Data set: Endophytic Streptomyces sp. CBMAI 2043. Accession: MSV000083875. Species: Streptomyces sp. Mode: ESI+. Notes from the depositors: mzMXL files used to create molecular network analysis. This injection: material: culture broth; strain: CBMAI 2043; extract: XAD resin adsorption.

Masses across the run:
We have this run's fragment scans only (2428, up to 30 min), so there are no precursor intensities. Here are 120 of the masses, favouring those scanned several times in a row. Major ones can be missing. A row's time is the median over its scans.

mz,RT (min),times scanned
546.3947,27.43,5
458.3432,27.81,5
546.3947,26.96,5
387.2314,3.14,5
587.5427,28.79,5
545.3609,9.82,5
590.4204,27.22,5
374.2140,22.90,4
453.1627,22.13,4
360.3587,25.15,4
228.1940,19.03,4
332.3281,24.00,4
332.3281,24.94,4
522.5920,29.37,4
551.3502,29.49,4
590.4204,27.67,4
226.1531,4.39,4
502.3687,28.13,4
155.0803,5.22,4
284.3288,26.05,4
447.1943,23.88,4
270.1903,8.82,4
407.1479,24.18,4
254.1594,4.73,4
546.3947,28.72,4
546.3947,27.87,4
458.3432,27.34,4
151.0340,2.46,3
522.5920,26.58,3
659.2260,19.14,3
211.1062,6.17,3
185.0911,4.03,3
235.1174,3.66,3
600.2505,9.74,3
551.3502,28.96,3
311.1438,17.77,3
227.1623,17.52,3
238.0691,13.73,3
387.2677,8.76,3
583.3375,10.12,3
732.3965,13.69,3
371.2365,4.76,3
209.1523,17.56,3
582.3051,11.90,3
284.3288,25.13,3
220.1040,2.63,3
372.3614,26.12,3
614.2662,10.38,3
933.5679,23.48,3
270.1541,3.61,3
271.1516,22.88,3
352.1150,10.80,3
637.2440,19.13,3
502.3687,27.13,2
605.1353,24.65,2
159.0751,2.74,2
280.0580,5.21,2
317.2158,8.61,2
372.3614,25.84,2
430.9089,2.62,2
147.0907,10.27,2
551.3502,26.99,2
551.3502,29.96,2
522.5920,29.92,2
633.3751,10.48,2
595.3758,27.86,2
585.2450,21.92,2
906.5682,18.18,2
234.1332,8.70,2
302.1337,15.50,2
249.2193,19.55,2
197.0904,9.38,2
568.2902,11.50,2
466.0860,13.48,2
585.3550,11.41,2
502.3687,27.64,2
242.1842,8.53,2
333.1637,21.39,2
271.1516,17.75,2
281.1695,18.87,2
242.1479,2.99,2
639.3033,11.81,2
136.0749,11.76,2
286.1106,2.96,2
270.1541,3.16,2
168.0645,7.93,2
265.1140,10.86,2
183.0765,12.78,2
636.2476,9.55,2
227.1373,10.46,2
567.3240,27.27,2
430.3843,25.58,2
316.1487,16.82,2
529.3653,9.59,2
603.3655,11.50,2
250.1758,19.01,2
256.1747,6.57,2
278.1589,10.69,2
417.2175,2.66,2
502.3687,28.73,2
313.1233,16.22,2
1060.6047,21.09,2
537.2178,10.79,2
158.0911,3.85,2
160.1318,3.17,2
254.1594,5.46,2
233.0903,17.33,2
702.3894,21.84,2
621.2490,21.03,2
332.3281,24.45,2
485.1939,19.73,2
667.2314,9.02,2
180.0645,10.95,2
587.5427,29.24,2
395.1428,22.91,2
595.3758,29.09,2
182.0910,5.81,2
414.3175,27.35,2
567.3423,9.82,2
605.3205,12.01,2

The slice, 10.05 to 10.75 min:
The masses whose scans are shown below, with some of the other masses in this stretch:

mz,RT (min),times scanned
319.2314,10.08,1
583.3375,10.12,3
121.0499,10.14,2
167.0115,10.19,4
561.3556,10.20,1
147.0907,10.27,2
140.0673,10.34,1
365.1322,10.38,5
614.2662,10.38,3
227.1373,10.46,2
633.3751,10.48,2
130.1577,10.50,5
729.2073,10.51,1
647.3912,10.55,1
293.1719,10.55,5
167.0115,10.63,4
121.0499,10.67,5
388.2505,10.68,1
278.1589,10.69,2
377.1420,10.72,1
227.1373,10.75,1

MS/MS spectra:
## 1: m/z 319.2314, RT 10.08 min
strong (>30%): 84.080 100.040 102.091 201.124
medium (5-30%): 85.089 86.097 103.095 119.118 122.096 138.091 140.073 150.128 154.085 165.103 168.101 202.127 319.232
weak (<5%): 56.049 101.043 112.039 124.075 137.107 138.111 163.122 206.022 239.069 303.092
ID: Fragments: 201.124 C9H17N2O3+, 102.091 C5H12NO+, 84.080 C5H10N+. Likely formula C14H30N4O4 ([M+H]+, ion C14H31N4O4+).
Structure candidates for C14H30N4O4 [M+H]+, most likely first:
NCCCCCN(O)C(=O)CCC(=O)NCCCCCNO (in silico): 17%
NCCCCCN(O)C(=O)CCC(=O)N(O)CCCCCN (in silico): 4%
not listed: 79%

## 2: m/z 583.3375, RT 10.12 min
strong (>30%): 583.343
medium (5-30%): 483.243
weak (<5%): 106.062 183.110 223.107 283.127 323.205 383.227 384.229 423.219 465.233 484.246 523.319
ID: Assigned ions: 483.243 C20H36N4NaO8+, 183.110 C7H16N2NaO2+, 106.062 C5H9NNa+. deferoxamine, CC(=O)N(O)CCCCCNC(=O)CCC(=O)N(O)CCCCCNC(=O)CCC(=O)N(O)CCCCCN or a close isomer (C25H48N6O8, [M+Na]+). Likely class: Fatty Acyls.
Structure candidates for C25H48N6O8 [M+Na]+, most likely first:
deferoxamine, CC(=O)N(O)CCCCCNC(=O)CCC(=O)N(O)CCCCCNC(=O)CCC(=O)N(O)CCCCCN: 36%
CCCC(CNC(=O)CCC(=O)N(O)CCCCCN)N(O)C(=O)CCC(=O)NCCCCCN(O)C(C)=O: 10%
CCC(=O)N(C(=O)N(O)CCCCCN)C(CC)CCN(O)C(=O)CCC(=O)NCCCCCN(O)C(C)=O: 9%
CC(=O)ONCCCCCNC(=O)CCC(=O)N(O)CCCCCNC(=O)CCC(=O)N(O)CCCCCN: 8%
not listed: 37%

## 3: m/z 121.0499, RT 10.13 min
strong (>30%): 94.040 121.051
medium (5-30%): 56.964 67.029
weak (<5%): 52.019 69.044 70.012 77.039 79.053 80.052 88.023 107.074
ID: Precursor loses HCN to 94.040. Fragments: 94.040 C4H4N3+, 67.029 C3H3N2+, 52.019 C3H2N+. Likely Purine, c1ncc2nc[nH]c2n1 (C5H4N4, [M+H]+).
Structure candidates for C5H4N4 [M+H]+, most likely first:
Purine, c1ncc2nc[nH]c2n1: 71%
2,4,7,8-tetrazabicyclo[4.2.1]nona-1(8),2,4,6(9)-tetraene, C1=NC=Nc2cc1[nH]n2: 3%
not listed: 26%

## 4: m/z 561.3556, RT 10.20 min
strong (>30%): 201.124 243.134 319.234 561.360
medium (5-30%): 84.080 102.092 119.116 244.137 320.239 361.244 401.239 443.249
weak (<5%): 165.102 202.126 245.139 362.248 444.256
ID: Appears at about the same time as scan 2, and the two masses fit one molecule, C25H48N6O8, as [M+Na]+ there and [M+H]+ here. Peaks explained: 319.234 C14H31N4O4+, 243.134 C11H19N2O4+, 201.124 C9H17N2O3+. Neutral formula C25H48N6O8 ([M+H]+); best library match deferoxamine, SMILES C(CCCNC(=O)CCC(=O)N(O)CCCCCNC(=O)CCC(=O)N(O)CCCCCN)CN(O)C(C)=O.

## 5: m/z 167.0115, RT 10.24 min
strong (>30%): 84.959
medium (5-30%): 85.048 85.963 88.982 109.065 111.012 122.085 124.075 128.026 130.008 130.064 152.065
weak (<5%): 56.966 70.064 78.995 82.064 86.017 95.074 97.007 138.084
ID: Reads as inorganic or metal-containing ion. A better scan would help confirm this.

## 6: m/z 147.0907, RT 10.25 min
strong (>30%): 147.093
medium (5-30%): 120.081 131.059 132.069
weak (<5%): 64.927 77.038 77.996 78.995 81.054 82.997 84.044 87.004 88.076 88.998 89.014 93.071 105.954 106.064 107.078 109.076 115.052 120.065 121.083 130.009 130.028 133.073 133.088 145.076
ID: Precursor loses HCN to 120.081. Tentatively Dimethylbenzimidazole, Cc1cc2nc[nH]c2cc1C (C9H10N2, [M+H]+). A better scan would help confirm this.
Structure candidates for C9H10N2 [M+H]+, most likely first:
Dimethylbenzimidazole, Cc1cc2nc[nH]c2cc1C: 57%
not listed: 43%

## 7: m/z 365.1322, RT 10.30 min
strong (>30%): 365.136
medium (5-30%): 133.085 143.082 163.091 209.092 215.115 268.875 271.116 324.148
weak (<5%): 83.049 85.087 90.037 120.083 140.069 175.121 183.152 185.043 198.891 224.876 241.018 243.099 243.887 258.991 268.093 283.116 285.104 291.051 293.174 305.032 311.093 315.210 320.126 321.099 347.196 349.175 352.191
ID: Best ion formula, uncertain: C20H22NaO5+. A better scan would help confirm this.

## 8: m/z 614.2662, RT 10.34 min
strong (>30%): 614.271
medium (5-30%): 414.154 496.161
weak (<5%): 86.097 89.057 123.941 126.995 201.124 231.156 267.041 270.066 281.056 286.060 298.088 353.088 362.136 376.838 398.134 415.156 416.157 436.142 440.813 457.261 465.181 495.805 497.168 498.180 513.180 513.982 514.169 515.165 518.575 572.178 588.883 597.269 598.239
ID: Low-mass fragments fit 86.097 C5H12N+.

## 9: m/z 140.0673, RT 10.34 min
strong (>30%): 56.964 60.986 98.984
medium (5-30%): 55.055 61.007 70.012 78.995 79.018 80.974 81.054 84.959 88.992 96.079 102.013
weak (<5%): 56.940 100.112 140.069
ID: Precursor loses CO2 to 96.079. Best ion formula, uncertain: C5H11NNaO2+. The call may need more than this one scan. Much of the strong signal is not assigned to this ion.

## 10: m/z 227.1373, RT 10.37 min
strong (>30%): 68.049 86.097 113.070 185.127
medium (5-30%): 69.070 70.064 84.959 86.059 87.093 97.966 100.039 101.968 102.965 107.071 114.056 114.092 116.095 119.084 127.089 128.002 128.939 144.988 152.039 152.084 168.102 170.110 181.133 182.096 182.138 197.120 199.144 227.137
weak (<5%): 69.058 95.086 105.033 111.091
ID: Precursor loses CH2O2 to 181.133. Assigned ions: 86.097 C5H12N+, 68.049 C4H6N+. Likely formula C11H18N2O3 ([M+H]+, ion C11H19N2O3+). Likely class: Carboxylic acids and derivatives.

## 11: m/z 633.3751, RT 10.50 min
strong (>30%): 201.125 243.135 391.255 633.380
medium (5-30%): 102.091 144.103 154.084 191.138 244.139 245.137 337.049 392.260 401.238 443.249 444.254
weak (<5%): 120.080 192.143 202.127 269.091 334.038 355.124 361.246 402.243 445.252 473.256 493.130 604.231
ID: Assigned product ions: 391.255 C17H35N4O6+, 201.125 C9H17N2O3+, 191.138 C8H19N2O3+, 102.091 C5H12NO+. Likely formula C28H52N6O10 ([M+H]+, ion C28H53N6O10+).
Structure candidates for C28H52N6O10 [M+H]+, most likely first:
CC(=O)N(O)CCCCCNC(=O)CCC(=O)N(O)CCCCCNC(=O)CCC(=O)N(O)CCCCCNC(=O)C(C)O (in silico): 20%
not listed: 80%

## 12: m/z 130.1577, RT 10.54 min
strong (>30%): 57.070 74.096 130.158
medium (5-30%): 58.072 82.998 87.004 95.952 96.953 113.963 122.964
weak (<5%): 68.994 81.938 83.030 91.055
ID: Precursor loses C4H8 to 74.096. Fragments: 74.096 C4H12N+, 57.070 C4H9+. Best ion formula, uncertain: C8H20N+.

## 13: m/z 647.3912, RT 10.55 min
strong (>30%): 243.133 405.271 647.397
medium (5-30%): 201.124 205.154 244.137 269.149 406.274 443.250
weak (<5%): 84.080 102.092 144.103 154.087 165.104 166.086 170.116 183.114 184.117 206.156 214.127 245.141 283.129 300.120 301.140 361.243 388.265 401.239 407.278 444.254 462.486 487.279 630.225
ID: Assigned product ions: 443.250 C20H35N4O7+, 405.271 C18H37N4O6+, 269.149 C13H21N2O4+, 243.133 C11H19N2O4+, 205.154 C9H21N2O3+, 201.124 C9H17N2O3+. Likely formula C29H54N6O10 ([M+H]+, ion C29H55N6O10+). Likely class: Fatty Acyls.

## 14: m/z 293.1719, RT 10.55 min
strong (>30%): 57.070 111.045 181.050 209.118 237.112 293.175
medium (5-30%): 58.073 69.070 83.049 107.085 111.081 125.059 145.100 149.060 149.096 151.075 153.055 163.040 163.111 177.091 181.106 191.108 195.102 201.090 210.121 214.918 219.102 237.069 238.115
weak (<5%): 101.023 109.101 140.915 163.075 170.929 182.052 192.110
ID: Precursor loses C4H8 to 237.112. Best ion formula, uncertain: C17H25O4+. A better scan would help confirm this.

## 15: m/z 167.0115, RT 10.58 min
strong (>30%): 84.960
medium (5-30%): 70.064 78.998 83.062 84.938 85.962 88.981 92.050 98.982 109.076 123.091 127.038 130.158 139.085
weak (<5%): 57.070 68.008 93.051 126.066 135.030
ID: Reads as inorganic or metal-containing ion. A better scan would help confirm this.

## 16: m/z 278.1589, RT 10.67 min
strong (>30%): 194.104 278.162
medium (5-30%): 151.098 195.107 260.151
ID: Peaks explained: 260.151 C13H18N5O+, 194.104 C8H12N5O+. Likely formula C13H19N5O2 ([M+H]+, ion C13H20N5O2+).

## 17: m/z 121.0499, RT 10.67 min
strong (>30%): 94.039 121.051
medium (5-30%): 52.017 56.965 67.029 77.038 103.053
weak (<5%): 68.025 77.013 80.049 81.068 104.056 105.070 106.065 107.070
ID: Precursor loses HCN to 94.039. Tentatively Purine, c1ncc2nc[nH]c2n1 (C5H4N4, [M+H]+).
Structure candidates for C5H4N4 [M+H]+, most likely first:
Purine, c1ncc2nc[nH]c2n1: 68%
2,4,7,8-tetrazabicyclo[4.2.1]nona-1(8),2,4,6(9)-tetraene, C1=NC=Nc2cc1[nH]n2: 3%
not listed: 29%

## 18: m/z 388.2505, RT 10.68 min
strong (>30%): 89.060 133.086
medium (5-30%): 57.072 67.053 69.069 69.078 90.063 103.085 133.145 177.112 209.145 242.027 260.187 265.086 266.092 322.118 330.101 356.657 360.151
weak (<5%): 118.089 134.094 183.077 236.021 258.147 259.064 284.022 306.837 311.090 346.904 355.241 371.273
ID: Assigned ions: 177.112 C8H17O4+, 133.086 C6H13O3+, 89.060 C4H9O2+, 67.053 C5H7+. Likely Octaethylene glycol, OCCOCCOCCOCCOCCOCCOCCOCCO (C16H34O9, [M+NH4]+).
Structure candidates for C16H34O9 [M+NH4]+, most likely first:
Octaethylene glycol, OCCOCCOCCOCCOCCOCCOCCOCCO: 83%
not listed: 17%

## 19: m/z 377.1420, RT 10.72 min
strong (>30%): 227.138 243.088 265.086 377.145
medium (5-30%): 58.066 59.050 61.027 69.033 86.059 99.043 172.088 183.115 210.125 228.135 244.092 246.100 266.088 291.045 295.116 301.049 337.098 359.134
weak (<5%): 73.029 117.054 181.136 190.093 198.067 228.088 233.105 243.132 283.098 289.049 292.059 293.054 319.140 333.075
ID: Fragment formulas: 243.088 C12H11N4O2+, 99.043 C5H7O2+, 69.033 C4H5O+, 59.050 C3H7O+. Likely Riboflavin, Cc1cc2nc3c(=O)[nH]c(=O)nc-3n(CC(O)C(O)C(O)CO)c2cc1C (C17H20N4O6, [M+H]+).
Structure candidates for C17H20N4O6 [M+H]+, most likely first:
Riboflavin, Cc1cc2nc3c(=O)[nH]c(=O)nc-3n(CC(O)C(O)C(O)CO)c2cc1C: 77%
Cc1cc2nc(-c3nnco3)c(=O)n(CC(O)C(O)C(O)CO)c2cc1C: 6%
Cc1cc2nc3[nH]c(=O)n(CC(O)C(O)C(O)CO)c(=O)c3nc2cc1C: 5%
Cc1cccc2c1nc1c(=O)n(C)c(=O)nc-1n2CC(O)C(O)C(O)CO: 5%
not listed: 7%

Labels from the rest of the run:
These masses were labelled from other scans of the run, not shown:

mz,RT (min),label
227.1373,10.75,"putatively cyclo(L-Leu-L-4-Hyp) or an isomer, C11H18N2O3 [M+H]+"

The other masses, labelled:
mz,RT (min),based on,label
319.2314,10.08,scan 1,probably C14H30N4O4 [M+H]+
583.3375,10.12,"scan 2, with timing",probably [M+Na]+ of the molecule that gives 561.3556 (putatively deferoxamine)
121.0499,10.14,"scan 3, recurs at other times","likely Purine, C5H4N4 [M+H]+ (perhaps background, or a peak's tail)"
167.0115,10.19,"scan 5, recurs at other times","probably an inorganic or metal-containing ion (perhaps background, or a peak's tail)"
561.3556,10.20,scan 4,"putatively deferoxamine, C25H48N6O8 [M+H]+"
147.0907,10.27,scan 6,"tentatively Dimethylbenzimidazole, C9H10N2 [M+H]+"
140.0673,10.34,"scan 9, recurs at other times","tentatively C5H11NNaO2+ (the spectrum may be mixed) (perhaps background, or a peak's tail)"
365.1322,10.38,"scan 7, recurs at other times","tentatively C20H22NaO5+ (perhaps background, or a peak's tail)"
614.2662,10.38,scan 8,not assigned
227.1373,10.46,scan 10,probably C11H18N2O3 [M+H]+
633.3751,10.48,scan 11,probably C28H52N6O10 [M+H]+
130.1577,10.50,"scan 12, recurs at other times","tentatively C8H20N+ (perhaps background, or a peak's tail)"
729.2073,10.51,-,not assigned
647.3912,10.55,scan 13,probably C29H54N6O10 [M+H]+
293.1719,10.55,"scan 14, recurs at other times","tentatively C17H25O4+ (perhaps background, or a peak's tail)"
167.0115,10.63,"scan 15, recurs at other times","probably an inorganic or metal-containing ion (perhaps background, or a peak's tail)"
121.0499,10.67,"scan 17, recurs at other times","tentatively Purine, C5H4N4 [M+H]+ (perhaps background, or a peak's tail)"
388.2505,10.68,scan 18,"likely Octaethylene glycol, C16H34O9 [M+NH4]+, usually a lab contaminant"
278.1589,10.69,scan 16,probably C13H19N5O2 [M+H]+
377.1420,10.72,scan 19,"likely Riboflavin, C17H20N4O6 [M+H]+"

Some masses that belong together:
- At 10.20 min, 2 masses probably come from one molecule, putatively deferoxamine (C25H48N6O8): 561.3556 [M+H]+ and 583.3375 [M+Na]+.